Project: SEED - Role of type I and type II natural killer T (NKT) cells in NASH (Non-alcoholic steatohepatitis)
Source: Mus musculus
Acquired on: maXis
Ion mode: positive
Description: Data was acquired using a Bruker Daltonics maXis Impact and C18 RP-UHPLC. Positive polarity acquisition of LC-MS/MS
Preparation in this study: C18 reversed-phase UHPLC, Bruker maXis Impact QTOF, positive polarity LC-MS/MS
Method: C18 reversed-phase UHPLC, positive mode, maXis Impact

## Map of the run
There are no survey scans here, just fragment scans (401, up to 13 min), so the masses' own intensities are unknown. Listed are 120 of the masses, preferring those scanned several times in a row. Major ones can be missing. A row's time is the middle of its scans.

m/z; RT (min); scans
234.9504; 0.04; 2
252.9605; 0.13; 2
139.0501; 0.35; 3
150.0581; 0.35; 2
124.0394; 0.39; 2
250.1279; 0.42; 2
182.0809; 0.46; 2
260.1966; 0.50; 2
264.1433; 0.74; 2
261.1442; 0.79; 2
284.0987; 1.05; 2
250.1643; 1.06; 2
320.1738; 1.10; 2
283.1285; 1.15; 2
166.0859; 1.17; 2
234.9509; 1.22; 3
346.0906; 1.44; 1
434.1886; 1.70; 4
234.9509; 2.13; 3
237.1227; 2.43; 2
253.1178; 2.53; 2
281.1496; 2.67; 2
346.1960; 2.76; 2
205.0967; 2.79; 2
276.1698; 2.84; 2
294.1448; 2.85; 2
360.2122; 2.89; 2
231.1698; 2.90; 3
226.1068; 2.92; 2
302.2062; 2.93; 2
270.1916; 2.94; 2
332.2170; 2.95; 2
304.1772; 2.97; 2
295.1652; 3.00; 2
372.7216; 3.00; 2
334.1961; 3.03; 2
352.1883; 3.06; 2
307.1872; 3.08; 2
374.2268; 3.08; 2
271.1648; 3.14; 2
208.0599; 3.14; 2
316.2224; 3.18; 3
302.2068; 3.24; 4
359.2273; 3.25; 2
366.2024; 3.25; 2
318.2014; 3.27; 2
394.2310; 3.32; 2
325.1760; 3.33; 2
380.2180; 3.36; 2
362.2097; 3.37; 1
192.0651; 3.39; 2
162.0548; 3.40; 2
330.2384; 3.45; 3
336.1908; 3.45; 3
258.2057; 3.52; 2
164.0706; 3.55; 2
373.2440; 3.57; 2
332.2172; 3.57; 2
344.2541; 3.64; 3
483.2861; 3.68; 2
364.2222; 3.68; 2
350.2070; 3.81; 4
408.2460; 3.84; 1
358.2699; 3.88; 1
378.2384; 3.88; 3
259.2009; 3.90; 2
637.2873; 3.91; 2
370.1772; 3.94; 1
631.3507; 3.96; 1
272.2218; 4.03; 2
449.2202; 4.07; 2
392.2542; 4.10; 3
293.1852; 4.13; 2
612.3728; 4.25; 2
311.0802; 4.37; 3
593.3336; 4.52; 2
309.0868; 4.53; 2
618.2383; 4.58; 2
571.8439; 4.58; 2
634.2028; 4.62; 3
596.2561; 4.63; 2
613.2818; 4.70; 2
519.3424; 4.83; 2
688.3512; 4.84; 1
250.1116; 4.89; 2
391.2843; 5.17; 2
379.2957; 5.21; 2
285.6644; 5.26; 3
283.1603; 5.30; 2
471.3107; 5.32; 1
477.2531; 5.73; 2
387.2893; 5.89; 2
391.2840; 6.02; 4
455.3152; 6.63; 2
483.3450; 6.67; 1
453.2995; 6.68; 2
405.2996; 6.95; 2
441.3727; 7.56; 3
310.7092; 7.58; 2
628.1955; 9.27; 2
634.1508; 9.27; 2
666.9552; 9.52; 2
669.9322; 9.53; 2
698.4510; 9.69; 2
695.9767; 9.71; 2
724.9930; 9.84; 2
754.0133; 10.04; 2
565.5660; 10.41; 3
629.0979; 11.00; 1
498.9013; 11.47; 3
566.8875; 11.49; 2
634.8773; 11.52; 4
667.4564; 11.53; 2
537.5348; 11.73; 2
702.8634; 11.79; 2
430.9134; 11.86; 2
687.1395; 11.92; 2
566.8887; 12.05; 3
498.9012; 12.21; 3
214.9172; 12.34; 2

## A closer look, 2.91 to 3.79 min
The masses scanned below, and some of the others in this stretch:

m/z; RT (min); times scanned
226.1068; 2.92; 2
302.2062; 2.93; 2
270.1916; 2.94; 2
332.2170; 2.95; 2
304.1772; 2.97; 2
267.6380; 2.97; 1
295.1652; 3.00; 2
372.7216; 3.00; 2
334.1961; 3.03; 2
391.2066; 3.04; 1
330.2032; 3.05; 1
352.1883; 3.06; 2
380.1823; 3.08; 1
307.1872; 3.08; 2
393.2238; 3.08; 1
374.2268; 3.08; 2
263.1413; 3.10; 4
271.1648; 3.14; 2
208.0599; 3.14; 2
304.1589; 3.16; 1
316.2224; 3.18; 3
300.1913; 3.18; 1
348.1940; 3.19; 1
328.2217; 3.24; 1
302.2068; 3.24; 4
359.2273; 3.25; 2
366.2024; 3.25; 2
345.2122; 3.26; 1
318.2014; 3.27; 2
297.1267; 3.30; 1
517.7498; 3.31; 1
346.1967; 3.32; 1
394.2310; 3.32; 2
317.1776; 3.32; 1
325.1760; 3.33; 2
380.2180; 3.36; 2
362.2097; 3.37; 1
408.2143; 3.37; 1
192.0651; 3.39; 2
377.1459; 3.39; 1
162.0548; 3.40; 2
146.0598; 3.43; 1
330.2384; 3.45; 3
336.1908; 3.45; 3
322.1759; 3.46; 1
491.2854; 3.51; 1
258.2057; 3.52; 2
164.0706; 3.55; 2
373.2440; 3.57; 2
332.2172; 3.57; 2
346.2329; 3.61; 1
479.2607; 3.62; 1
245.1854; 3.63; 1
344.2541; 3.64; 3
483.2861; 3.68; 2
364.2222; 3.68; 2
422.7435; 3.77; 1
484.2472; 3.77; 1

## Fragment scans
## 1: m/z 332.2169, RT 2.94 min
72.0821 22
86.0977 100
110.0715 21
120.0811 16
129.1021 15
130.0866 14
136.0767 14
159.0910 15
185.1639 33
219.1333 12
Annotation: Likely formula C15H29N3O5 ([M+H]+, ion C15H30N3O5+).

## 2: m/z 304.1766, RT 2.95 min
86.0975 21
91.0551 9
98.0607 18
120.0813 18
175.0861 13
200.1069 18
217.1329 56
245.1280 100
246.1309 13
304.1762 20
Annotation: [M+H]+ of C15H21N5O2; probably N=C(N)NCCCC1NC(=O)C(Cc2ccccc2)NC1=O or a near isomer. Likely class: Carboxylic acids and derivatives.
Fragment ions:
  91.0551: C7H7+
  98.0607: C5H8NO+
  175.0861: C10H11N2O+ loss of C5H11N3O
  200.1069: C13H14NO+ loss of C2H8N4O
  217.1329: C13H17N2O+ loss of C2H5N3O
  245.1280: C14H17N2O2+ loss of CH5N3
  304.1762: C15H22N5O2+ (precursor)

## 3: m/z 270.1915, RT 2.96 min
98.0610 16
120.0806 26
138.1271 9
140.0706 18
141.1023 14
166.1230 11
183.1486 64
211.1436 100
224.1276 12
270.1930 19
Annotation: Likely formula C12H23N5O2 ([M+H]+, ion C12H24N5O2+).
Fragment ions:
  138.1271: C9H16N+ loss of C3H8N4O2
  140.0706: C7H10NO2+ loss of C5H14N4
  141.1023: C7H13N2O+ loss of C5H11N3O
  166.1230: C10H16NO+ loss of C2H8N4O
  183.1486: C10H19N2O+ loss of C2H5N3O
  211.1436: C11H19N2O2+ loss of CH5N3
  224.1276: C10H16N4O2+•
  270.1930: C12H24N5O2+ (precursor)
Possible structures for C12H23N5O2 [M+H]+ (probability):
  cyclo(L-Leu-Arg), CC(C)CC1NC(=O)C(CCCNC(=N)N)NC1=O (40%)
  CCC(C)C1NC(=O)C(CCCNC(=N)N)NC1=O (in silico) (4%)
  something else (56%)

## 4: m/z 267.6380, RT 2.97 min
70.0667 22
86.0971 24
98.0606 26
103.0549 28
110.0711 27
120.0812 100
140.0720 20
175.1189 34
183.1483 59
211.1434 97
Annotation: Unknown.

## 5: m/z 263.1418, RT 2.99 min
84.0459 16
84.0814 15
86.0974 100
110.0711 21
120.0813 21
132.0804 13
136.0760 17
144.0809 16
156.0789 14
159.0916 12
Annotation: [M+H]+ of C11H22N2O3S; a weak lead is Leu-met, CSCCC(NC(=O)C(N)CC(C)C)C(=O)O or something close to it. Likely class: Carboxylic acids and derivatives.
Fragment ions:
  84.0814: C5H10N+ loss of C6H13NO3S
  86.0974: C5H12N+ loss of C6H11NO3S
  132.0804: C9H10N+
  136.0760: C8H10NO+
  144.0809: C10H10N+
  159.0916: C10H11N2+

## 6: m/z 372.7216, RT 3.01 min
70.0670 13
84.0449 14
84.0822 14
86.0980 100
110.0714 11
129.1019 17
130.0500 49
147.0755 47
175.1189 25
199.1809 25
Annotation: By mass alone: 130.0500 C5H8NO3+, 129.1019 C6H13N2O+, 110.0714 C5H8N3+, 84.0449 C4H6NO+.

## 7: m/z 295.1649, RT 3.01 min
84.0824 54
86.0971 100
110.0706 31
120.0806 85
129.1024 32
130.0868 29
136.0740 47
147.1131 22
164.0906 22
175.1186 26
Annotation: [M+H]+ of C15H22N2O4; a weak lead is H-Leu-Tyr-OH, CC(C)CC(N)C(=O)NC(Cc1ccc(O)cc1)C(=O)O or something close to it. Likely class: Carboxylic acids and derivatives. A better scan would help confirm this.
Fragment ions:
  86.0971: C5H12N+
  129.1024: C6H13N2O+ loss of C9H10O3
  130.0868: C6H12NO2+ loss of C9H11NO2
  147.1131: C6H15N2O2+ loss of C9H8O2

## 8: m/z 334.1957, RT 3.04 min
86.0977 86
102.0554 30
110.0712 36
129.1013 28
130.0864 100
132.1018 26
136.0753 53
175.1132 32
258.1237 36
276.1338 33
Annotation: By mass alone: 132.1018 C6H14NO2+, 130.0864 C6H12NO2+, 110.0712 C5H8N3+, 102.0554 C4H8NO2+. Often a marker: 110.0712 (histidine immonium); isomers are possible.

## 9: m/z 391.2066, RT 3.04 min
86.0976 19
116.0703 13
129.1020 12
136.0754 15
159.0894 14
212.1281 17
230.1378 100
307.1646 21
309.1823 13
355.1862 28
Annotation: Likely formula C17H30N2O8 ([M+H]+, ion C17H31N2O8+). Likely class: Carboxylic acids and derivatives. A better scan would help confirm this.
Fragment ions:
  116.0703: C5H10NO2+
  129.1020: C6H13N2O+
  136.0754: C8H10NO+
  212.1281: C11H18NO3+ loss of C6H13NO5
  230.1378: C11H20NO4+ loss of C6H11NO4
  307.1646: C16H23N2O4+
  355.1862: C17H27N2O6+ loss of 2 H2O
Possible structures for C17H30N2O8 [M+H]+ (probability):
  CC(C)CC(NCC(=O)C(O)C(O)C(O)CO)C(=O)N1CCCC1C(=O)O (in silico) (14%)
  something else (86%)

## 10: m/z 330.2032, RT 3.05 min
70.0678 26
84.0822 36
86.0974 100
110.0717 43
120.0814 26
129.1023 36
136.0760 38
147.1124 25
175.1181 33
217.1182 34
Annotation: By mass alone: 147.1124 C6H15N2O2+, 136.0760 C8H10NO+, 129.1023 C6H13N2O+. Often a marker: 136.0760 (tyrosine immonium); isomers are possible.

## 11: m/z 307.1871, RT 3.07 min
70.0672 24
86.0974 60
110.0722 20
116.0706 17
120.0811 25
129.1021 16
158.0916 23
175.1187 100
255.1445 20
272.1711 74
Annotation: By mass alone: 129.1021 C6H13N2O+, 116.0706 C5H10NO2+.

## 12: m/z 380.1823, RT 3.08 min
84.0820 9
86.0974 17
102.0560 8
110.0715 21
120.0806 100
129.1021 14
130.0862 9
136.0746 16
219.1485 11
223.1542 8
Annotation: Likely formula C18H25N3O6 ([M+H]+, ion C18H26N3O6+).
Fragment ions:
  86.0974: C5H12N+
  110.0715: C5H8N3+
  129.1021: C6H13N2O+
  130.0862: C6H12NO2+
  136.0746: C8H10NO+
  219.1485: C13H19N2O+ loss of C5H7NO5
Possible structures for C18H25N3O6 [M+H]+ (probability):
  Val-Phe-Asp, CC(C)C(N)C(=O)NC(Cc1ccccc1)C(=O)NC(CC(=O)O)C(=O)O (20%)
  something else (80%)

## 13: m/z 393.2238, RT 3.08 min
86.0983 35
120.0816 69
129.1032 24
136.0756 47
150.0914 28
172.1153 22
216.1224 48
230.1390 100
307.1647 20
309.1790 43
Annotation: By mass alone: 150.0914 C9H12NO+, 136.0756 C8H10NO+. Often a marker: 136.0756 (tyrosine immonium); isomers are possible.

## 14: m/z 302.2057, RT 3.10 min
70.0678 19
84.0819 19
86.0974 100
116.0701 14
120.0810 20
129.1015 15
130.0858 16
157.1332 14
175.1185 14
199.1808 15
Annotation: By mass alone: 157.1332 C8H17N2O+, 116.0701 C5H10NO2+.

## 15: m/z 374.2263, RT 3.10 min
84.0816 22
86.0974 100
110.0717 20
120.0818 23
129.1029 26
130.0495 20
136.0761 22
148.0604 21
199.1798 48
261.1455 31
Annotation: [M+H]+ of C17H31N3O6; a weak lead is Leu-Ile-Glu, CCC(C)C(NC(=O)C(N)CC(C)C)C(=O)NC(CCC(=O)O)C(=O)O or something close to it.
Fragment ions:
  84.0816: C5H10N+
  86.0974: C5H12N+
  110.0717: C5H8N3+
  129.1029: C6H13N2O+
  130.0495: C5H8NO3+
  136.0761: C8H10NO+
  148.0604: C5H10NO4+
  199.1798: C11H23N2O+ loss of C6H9NO5
  261.1455: C11H21N2O5+ loss of C6H11NO

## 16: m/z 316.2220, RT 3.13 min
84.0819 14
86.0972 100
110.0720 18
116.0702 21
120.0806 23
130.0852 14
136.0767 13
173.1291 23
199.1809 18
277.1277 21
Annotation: Likely formula C15H29N3O4 ([M+H]+, ion C15H30N3O4+).
Fragment ions:
  86.0972: C5H12N+
  110.0720: C5H8N3+
  116.0702: C5H10NO2+
  130.0852: C6H12NO2+ loss of C9H18N2O2
  173.1291: C8H17N2O2+ loss of C7H13NO2
  199.1809: C11H23N2O+ loss of C4H7NO3

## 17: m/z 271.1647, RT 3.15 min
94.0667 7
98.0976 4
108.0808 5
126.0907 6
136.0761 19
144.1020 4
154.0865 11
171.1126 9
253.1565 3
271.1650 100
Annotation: Likely formula C13H22N2O4 ([M+H]+, ion C13H23N2O4+).
Fragment ions:
  108.0808: C7H10N+ loss of C6H13NO4
  126.0907: C7H12NO+ loss of C6H11NO3
  136.0761: C8H10NO+ loss of C5H13NO3
  144.1020: C7H14NO2+ loss of C6H9NO2
  154.0865: C8H12NO2+ loss of C5H11NO2
  171.1126: C8H15N2O2+ loss of C5H8O2
  271.1650: C13H23N2O4+ (precursor)
Possible structures for C13H22N2O4 [M+H]+ (probability):
  O=C(O)CCCCN=CCC=NCCCCC(=O)O (in silico) (10%)
  something else (90%)

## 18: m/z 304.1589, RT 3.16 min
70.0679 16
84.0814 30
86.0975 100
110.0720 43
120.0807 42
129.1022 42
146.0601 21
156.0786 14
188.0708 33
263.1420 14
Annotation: By mass alone: 84.0814 C5H10N+. Often a marker: 84.0814 (lysine or pipecolate immonium); isomers are possible.

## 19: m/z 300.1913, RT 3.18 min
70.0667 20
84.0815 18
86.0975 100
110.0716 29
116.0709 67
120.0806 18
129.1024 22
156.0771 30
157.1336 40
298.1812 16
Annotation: Likely formula C14H25N3O4 ([M+H]+, ion C14H26N3O4+).
Fragment ions:
  84.0815: C5H10N+
  110.0716: C5H8N3+ loss of C9H18O4
  116.0709: C5H10NO2+ loss of C9H16N2O2
  129.1024: C6H13N2O+ loss of C8H13NO3
  156.0771: C6H10N3O2+ loss of C8H16O2
  157.1336: C8H17N2O+ loss of C6H9NO3
Possible structures for C14H25N3O4 [M+H]+ (probability):
  Leu-Ala-Pro, CC(C)CC(N)C(=O)NC(C)C(=O)N1CCCC1C(=O)O (8%)
  Ala-Ile-Pro, CCC(C)C(NC(=O)C(C)N)C(=O)N1CCCC1C(=O)O (3%)
  something else (89%)

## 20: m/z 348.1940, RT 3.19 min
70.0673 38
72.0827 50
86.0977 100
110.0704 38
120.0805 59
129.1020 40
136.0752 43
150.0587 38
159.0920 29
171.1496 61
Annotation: Likely formula C15H29N3O4S ([M+H]+, ion C15H30N3O4S+).
Fragment ions:
  110.0704: C5H8N3+
  129.1020: C6H13N2O+
  136.0752: C8H10NO+
  150.0587: C5H12NO2S+ loss of C10H18N2O2
  159.0920: C10H11N2+
  171.1496: C9H19N2O+ loss of C6H11NO3S
Possible structures for C15H29N3O4S [M+H]+ (probability):
  Val-Val-Met, CSCCC(NC(=O)C(NC(=O)C(N)C(C)C)C(C)C)C(=O)O (47%)
  something else (53%)

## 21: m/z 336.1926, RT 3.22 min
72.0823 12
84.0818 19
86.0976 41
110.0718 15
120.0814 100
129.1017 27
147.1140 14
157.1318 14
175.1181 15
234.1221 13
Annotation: Likely formula C17H25N3O4 ([M+H]+, ion C17H26N3O4+). A better scan would help confirm this.
Fragment ions:
  110.0718: C5H8N3+
  129.1017: C6H13N2O+
Possible structures for C17H25N3O4 [M+H]+ (probability):
  Gly-Leu-Phe, CC(C)CC(NC(=O)CN)C(=O)NC(Cc1ccccc1)C(=O)O (12%)
  Ala-Val-Phe, CC(N)C(=O)NC(C(=O)NC(Cc1ccccc1)C(=O)O)C(C)C (5%)
  Val-Ala-Phe, CC(NC(=O)C(N)C(C)C)C(=O)NC(Cc1ccccc1)C(=O)O (5%)
  Leu-Gly-Phe, CC(C)CC(N)C(=O)NCC(=O)NC(Cc1ccccc1)C(=O)O (3%)
  something else (75%)

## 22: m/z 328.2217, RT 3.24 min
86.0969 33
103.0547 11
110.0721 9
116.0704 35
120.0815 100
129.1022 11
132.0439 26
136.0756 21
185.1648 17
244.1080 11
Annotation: Likely formula C16H29N3O4 ([M+H]+, ion C16H30N3O4+).
Fragment ions:
  86.0969: C5H12N+
  103.0547: C8H7+
  110.0721: C5H8N3+
  116.0704: C5H10NO2+
  129.1022: C6H13N2O+ loss of C10H17NO3
  132.0439: C8H6NO+
  136.0756: C8H10NO+ loss of C8H20N2O3
  185.1648: C10H21N2O+ loss of C6H9NO3

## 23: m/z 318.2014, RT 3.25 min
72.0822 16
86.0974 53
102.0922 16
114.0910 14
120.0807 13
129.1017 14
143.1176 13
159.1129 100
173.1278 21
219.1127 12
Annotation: Likely formula C14H27N3O5 ([M+H]+, ion C14H28N3O5+). Likely class: Carboxylic acids and derivatives.
Fragment ions:
  86.0974: C5H12N+
  102.0922: C5H12NO+
  114.0910: C6H12NO+
  129.1017: C6H13N2O+ loss of C8H15NO4
  143.1176: C7H15N2O+ loss of C7H13NO4
  159.1129: C7H15N2O2+ loss of C7H13NO3
  173.1278: C8H17N2O2+ loss of C6H11NO3
  219.1127: C12H15N2O2+
Possible structures for C14H27N3O5 [M+H]+ (probability):
  Ser-Val-Ile, CCC(C)C(NC(=O)C(NC(=O)C(N)CO)C(C)C)C(=O)O (20%)
  Ser-Val-Leu, CC(C)CC(NC(=O)C(NC(=O)C(N)CO)C(C)C)C(=O)O (15%)
  Ser-Leu-Val, CC(C)CC(NC(=O)C(N)CO)C(=O)NC(C(=O)O)C(C)C (7%)
  something else (58%)

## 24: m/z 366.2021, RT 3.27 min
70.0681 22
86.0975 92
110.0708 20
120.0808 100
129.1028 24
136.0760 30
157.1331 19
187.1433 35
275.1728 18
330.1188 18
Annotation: Likely formula C18H27N3O5 ([M+H]+, ion C18H28N3O5+).
Fragment ions:
  110.0708: C5H8N3+
  129.1028: C6H13N2O+
  136.0760: C8H10NO+
  157.1331: C8H17N2O+
  187.1433: C9H19N2O2+ loss of C9H9NO3
Possible structures for C18H27N3O5 [M+H]+ (probability):
  Leu-Phe-Ser, CC(C)CC(N)C(=O)NC(Cc1ccccc1)C(=O)NC(CO)C(=O)O (15%)
  Leu-Ser-Phe, CC(C)CC(N)C(=O)NC(CO)C(=O)NC(Cc1ccccc1)C(=O)O (4%)
  something else (81%)

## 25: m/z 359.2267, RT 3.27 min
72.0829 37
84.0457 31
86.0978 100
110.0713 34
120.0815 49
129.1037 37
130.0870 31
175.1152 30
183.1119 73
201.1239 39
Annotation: Likely formula C16H30N4O5 ([M+H]+, ion C16H31N4O5+).
Fragment ions:
  110.0713: C5H8N3+
  130.0870: C6H12NO2+
  183.1119: C9H15N2O2+ loss of C7H16N2O3
  201.1239: C9H17N2O3+ loss of C7H14N2O2

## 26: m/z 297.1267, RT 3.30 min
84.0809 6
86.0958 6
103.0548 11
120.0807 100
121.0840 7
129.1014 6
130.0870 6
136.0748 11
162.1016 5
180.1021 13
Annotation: Ion formula probably C14H21N2O3S+. This spectrum alone may not be enough to confirm it.
Fragment ions:
  84.0809: C5H10N+
  86.0958: C5H12N+
  103.0548: C8H7+ loss of C6H14N2O3S
  129.1014: C6H13N2O+ loss of C8H8O2S
  130.0870: C6H12NO2+ loss of C8H9NOS
  136.0748: C8H10NO+ loss of C6H11NO2S
  180.1021: C10H14NO2+ loss of C4H7NOS
Possible structures for C14H20N2O3S [M+H]+ (probability):
  H-Phe-Met-OH, CSCCC(NC(=O)C(N)Cc1ccccc1)C(=O)O (41%)
  something else (59%)

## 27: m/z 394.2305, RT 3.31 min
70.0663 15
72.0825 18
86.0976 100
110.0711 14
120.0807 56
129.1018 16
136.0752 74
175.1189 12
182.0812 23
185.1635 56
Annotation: By mass alone: 110.0711 C5H8N3+.

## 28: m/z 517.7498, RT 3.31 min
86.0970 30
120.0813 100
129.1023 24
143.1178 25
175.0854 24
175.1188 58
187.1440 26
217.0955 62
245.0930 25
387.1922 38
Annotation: By mass alone: 143.1178 C7H15N2O+, 129.1023 C6H13N2O+, 86.0970 C5H12N+. Often a marker: 86.0970 (leucine or isoleucine immonium); isomers are possible.

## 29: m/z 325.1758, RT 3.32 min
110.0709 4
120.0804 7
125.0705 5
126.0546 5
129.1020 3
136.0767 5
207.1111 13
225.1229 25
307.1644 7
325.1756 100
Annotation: Losses from the precursor: H2O to 307.1644. By mass alone: 129.1020 C6H13N2O+, 110.0709 C5H8N3+. Often a marker: 110.0709 (histidine immonium); isomers are possible.

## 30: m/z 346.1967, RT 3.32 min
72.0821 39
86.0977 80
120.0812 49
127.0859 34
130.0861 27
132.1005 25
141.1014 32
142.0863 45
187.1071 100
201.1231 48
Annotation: [M+H]+ of C15H27N3O6; a weak lead is Leu-Asp-Val, CC(C)CC(N)C(=O)NC(CC(=O)O)C(=O)NC(C(=O)O)C(C)C or something close to it.
Fragment ions:
  127.0859: C6H11N2O+
  130.0861: C6H12NO2+
  141.1014: C7H13N2O+
  142.0863: C7H12NO2+
  187.1071: C8H15N2O3+ loss of C7H13NO3
  201.1231: C9H17N2O3+ loss of C6H11NO3

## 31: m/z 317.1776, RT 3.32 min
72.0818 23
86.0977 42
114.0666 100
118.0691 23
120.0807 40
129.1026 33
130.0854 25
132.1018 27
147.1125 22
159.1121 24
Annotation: By mass alone: 147.1125 C6H15N2O2+, 132.1018 C6H14NO2+.

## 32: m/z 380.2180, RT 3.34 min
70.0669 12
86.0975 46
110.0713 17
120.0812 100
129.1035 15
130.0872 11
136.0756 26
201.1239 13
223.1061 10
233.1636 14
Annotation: [M+H]+ of C19H29N3O5; a weak lead is Leu-Phe-Thr, CC(C)CC(N)C(=O)NC(Cc1ccccc1)C(=O)NC(C(=O)O)C(C)O or something close to it.
Fragment ions:
  110.0713: C5H8N3+
  130.0872: C6H12NO2+
  136.0756: C8H10NO+
  201.1239: C9H17N2O3+ loss of C10H13NO2
Possible structures for C19H29N3O5 [M+H]+ (probability):
  Leu-Phe-Thr, CC(C)CC(N)C(=O)NC(Cc1ccccc1)C(=O)NC(C(=O)O)C(C)O (14%)
  Leu-Thr-Phe, CC(C)CC(N)C(=O)NC(C(=O)NC(Cc1ccccc1)C(=O)O)C(C)O (4%)
  Ile-Phe-Thr, CCC(C)C(N)C(=O)NC(Cc1ccccc1)C(=O)NC(C(=O)O)C(C)O (3%)
  something else (79%)

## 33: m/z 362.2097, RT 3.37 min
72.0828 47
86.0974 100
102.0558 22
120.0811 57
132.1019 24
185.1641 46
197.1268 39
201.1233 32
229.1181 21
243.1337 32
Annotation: Likely formula C16H31N3O4S ([M+H]+, ion C16H32N3O4S+).
Fragment ions:
  86.0974: C5H12N+
  102.0558: C4H8NO2+
  132.1019: C6H14NO2+
  185.1641: C10H21N2O+ loss of C6H11NO3S
  201.1233: C9H17N2O3+ loss of C7H15NOS
  229.1181: C10H17N2O4+ loss of C6H15NS
  243.1337: C11H19N2O4+ loss of C5H13NS

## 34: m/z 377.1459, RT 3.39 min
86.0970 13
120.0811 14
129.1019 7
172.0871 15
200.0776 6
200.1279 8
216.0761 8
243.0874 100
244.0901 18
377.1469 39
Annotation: Likely Riboflavin, Cc1cc2nc3c(=O)[nH]c(=O)nc-3n(CC(O)C(O)C(O)CO)c2cc1C (C17H20N4O6, [M+H]+). Likely class: Pteridines and derivatives.
Fragment ions:
  86.0970: C5H12N+
  129.1019: C6H13N2O+
  172.0871: C10H10N3+
  216.0761: C11H10N3O2+ loss of C6H11NO4
  243.0874: C12H11N4O2+ (*n1c2nc(=O)[nH]c(=O)c-2nc2cc(C)c(C)cc21)
  377.1469: C17H21N4O6+ (precursor)
Possible structures for C17H20N4O6 [M+H]+ (probability):
  Riboflavin, Cc1cc2nc3c(=O)[nH]c(=O)nc-3n(CC(O)C(O)C(O)CO)c2cc1C (89%)
  something else (11%)

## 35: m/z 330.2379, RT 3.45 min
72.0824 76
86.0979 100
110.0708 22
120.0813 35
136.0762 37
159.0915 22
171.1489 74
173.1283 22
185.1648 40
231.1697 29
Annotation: Likely formula C16H31N3O4 ([M+H]+, ion C16H32N3O4+).
Fragment ions:
  110.0708: C5H8N3+
  136.0762: C8H10NO+
  159.0915: C10H11N2+
  171.1489: C9H19N2O+ loss of C7H13NO3
  173.1283: C8H17N2O2+ loss of C8H15NO2
  185.1648: C10H21N2O+ loss of C6H11NO3
  231.1697: C11H23N2O3+ loss of C5H9NO

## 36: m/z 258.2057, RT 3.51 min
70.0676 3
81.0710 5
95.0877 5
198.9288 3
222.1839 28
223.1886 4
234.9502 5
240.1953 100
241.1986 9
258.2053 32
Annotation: Likely formula C14H27NO3 ([M+H]+, ion C14H28NO3+). A better scan would help confirm this.
Fragment ions:
  240.1953: C14H26NO2+ loss of H2O
  258.2053: C14H28NO3+ (precursor)

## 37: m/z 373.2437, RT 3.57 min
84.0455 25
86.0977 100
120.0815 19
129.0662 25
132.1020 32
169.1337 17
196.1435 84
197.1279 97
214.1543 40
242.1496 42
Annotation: The ion is C17H33N4O5+.
Fragment ions:
  129.0662: C5H9N2O2+
  132.1020: C6H14NO2+
  169.1337: C9H17N2O+
  196.1435: C10H18N3O+ loss of C7H15NO4
  197.1279: C10H17N2O2+ loss of C7H16N2O3
  214.1543: C10H20N3O2+ loss of C7H13NO3
  242.1496: C11H20N3O3+ loss of C6H13NO2

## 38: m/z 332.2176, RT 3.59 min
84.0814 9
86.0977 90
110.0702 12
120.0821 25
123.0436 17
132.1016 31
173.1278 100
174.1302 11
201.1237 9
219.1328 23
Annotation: The ion is C15H30N3O5+. A better scan would help confirm this.

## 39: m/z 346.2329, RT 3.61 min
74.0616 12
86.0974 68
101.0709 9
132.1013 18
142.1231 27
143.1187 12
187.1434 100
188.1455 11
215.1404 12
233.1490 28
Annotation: [M+H]+ of C16H31N3O5; a weak lead is Thr-Leu-Ile, CCC(C)C(NC(=O)C(CC(C)C)NC(=O)C(N)C(C)O)C(=O)O or something close to it. Likely class: Polypeptides.
Fragment ions:
  86.0974: C5H12N+
  101.0709: C4H9N2O+
  132.1013: C6H14NO2+
  142.1231: C8H16NO+
  143.1187: C7H15N2O+
  187.1434: C9H19N2O2+ loss of C7H13NO3
  233.1490: C10H21N2O4+ loss of C6H11NO

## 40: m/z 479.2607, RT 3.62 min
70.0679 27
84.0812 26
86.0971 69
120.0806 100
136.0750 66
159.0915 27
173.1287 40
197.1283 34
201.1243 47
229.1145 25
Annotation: By mass alone: 173.1287 C8H17N2O2+, 159.0915 C10H11N2+, 84.0812 C5H10N+. Often a marker: 159.0915 (tryptophan immonium), 84.0812 (lysine or pipecolate immonium); isomers are possible.

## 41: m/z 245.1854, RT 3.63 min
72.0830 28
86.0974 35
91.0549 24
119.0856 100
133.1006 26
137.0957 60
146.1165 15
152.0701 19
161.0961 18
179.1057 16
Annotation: Ion formula probably C12H25N2O3+. A better scan would help confirm this.
Fragment ions:
  91.0549: C7H7+
  119.0856: C9H11+
  133.1006: C10H13+
  137.0957: C9H13O+
  146.1165: C7H16NO2+ loss of C5H9NO
Possible structures for C12H24N2O3 [M+H]+ (probability):
  H-Leu-Ile-OH, CCC(C)C(NC(=O)C(N)CC(C)C)C(=O)O (9%)
  Leucylleucine, CC(C)CC(N)C(=O)NC(CC(C)C)C(=O)O (3%)
  something else (88%)

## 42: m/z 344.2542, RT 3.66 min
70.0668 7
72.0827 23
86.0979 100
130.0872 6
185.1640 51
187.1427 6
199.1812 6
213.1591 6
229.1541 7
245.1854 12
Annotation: The ion is C17H34N3O4+. A better scan would help confirm this.

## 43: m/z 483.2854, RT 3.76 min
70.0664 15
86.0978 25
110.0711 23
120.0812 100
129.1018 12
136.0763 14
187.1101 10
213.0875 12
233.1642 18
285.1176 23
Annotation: By mass alone: 136.0763 C8H10NO+, 110.0711 C5H8N3+. Often a marker: 110.0711 (histidine immonium); isomers are possible.

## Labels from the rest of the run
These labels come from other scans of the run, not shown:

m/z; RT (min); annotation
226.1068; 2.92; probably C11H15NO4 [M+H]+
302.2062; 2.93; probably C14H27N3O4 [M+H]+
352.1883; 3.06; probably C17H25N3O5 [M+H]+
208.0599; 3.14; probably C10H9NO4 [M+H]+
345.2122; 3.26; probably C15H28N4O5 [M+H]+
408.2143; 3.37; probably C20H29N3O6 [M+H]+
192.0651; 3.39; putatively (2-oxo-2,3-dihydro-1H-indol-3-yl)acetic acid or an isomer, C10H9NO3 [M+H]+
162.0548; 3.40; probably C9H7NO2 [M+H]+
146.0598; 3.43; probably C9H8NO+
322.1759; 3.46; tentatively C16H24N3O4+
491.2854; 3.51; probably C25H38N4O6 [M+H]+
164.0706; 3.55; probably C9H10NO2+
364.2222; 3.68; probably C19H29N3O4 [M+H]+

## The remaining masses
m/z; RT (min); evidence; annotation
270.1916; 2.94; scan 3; probably C12H23N5O2 [M+H]+
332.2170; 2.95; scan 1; probably C15H29N3O5 [M+H]+
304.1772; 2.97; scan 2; likely N=C(N)NCCCC1NC(=O)C(Cc2ccccc2)NC1=O or an isomer, C15H21N5O2 [M+H]+
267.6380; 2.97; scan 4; no label
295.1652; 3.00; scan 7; tentatively H-Leu-Tyr-OH or an isomer, C15H22N2O4 [M+H]+
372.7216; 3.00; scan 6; no label
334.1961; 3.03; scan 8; no label
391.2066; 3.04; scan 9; probably C17H30N2O8 [M+H]+
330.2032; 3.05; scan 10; no label
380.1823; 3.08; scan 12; probably C18H25N3O6 [M+H]+
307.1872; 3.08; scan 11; no label
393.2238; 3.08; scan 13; no label
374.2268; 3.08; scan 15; tentatively Leu-Ile-Glu or an isomer, C17H31N3O6 [M+H]+
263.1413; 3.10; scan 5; tentatively Leu-met or an isomer, C11H22N2O3S [M+H]+
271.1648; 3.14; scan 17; probably C13H22N2O4 [M+H]+
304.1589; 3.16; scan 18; no label
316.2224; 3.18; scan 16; probably C15H29N3O4 [M+H]+
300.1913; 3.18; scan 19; probably C14H25N3O4 [M+H]+
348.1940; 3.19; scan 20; probably C15H29N3O4S [M+H]+
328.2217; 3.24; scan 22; probably C16H29N3O4 [M+H]+
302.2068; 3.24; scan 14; no label
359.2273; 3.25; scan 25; probably C16H30N4O5 [M+H]+
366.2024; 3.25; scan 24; probably C18H27N3O5 [M+H]+
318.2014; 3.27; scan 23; probably C14H27N3O5 [M+H]+
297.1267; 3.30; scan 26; tentatively C14H21N2O3S+
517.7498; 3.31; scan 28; no label
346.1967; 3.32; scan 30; tentatively Leu-Asp-Val or an isomer, C15H27N3O6 [M+H]+
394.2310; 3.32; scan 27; no label
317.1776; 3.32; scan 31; no label
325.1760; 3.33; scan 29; no label
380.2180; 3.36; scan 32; tentatively Leu-Phe-Thr or an isomer, C19H29N3O5 [M+H]+
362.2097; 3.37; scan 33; probably C16H31N3O4S [M+H]+
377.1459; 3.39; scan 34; likely Riboflavin, C17H20N4O6 [M+H]+
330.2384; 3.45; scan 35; probably C16H31N3O4 [M+H]+
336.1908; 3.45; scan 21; probably C17H25N3O4 [M+H]+
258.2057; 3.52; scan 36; probably C14H27NO3 [M+H]+
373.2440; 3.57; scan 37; C17H33N4O5+
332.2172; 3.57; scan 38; probably C15H30N3O5+
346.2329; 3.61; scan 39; tentatively Thr-Leu-Ile or an isomer, C16H31N3O5 [M+H]+
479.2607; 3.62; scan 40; no label
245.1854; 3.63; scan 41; tentatively C12H25N2O3+
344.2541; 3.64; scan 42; probably C17H34N3O4+
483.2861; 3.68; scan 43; no label
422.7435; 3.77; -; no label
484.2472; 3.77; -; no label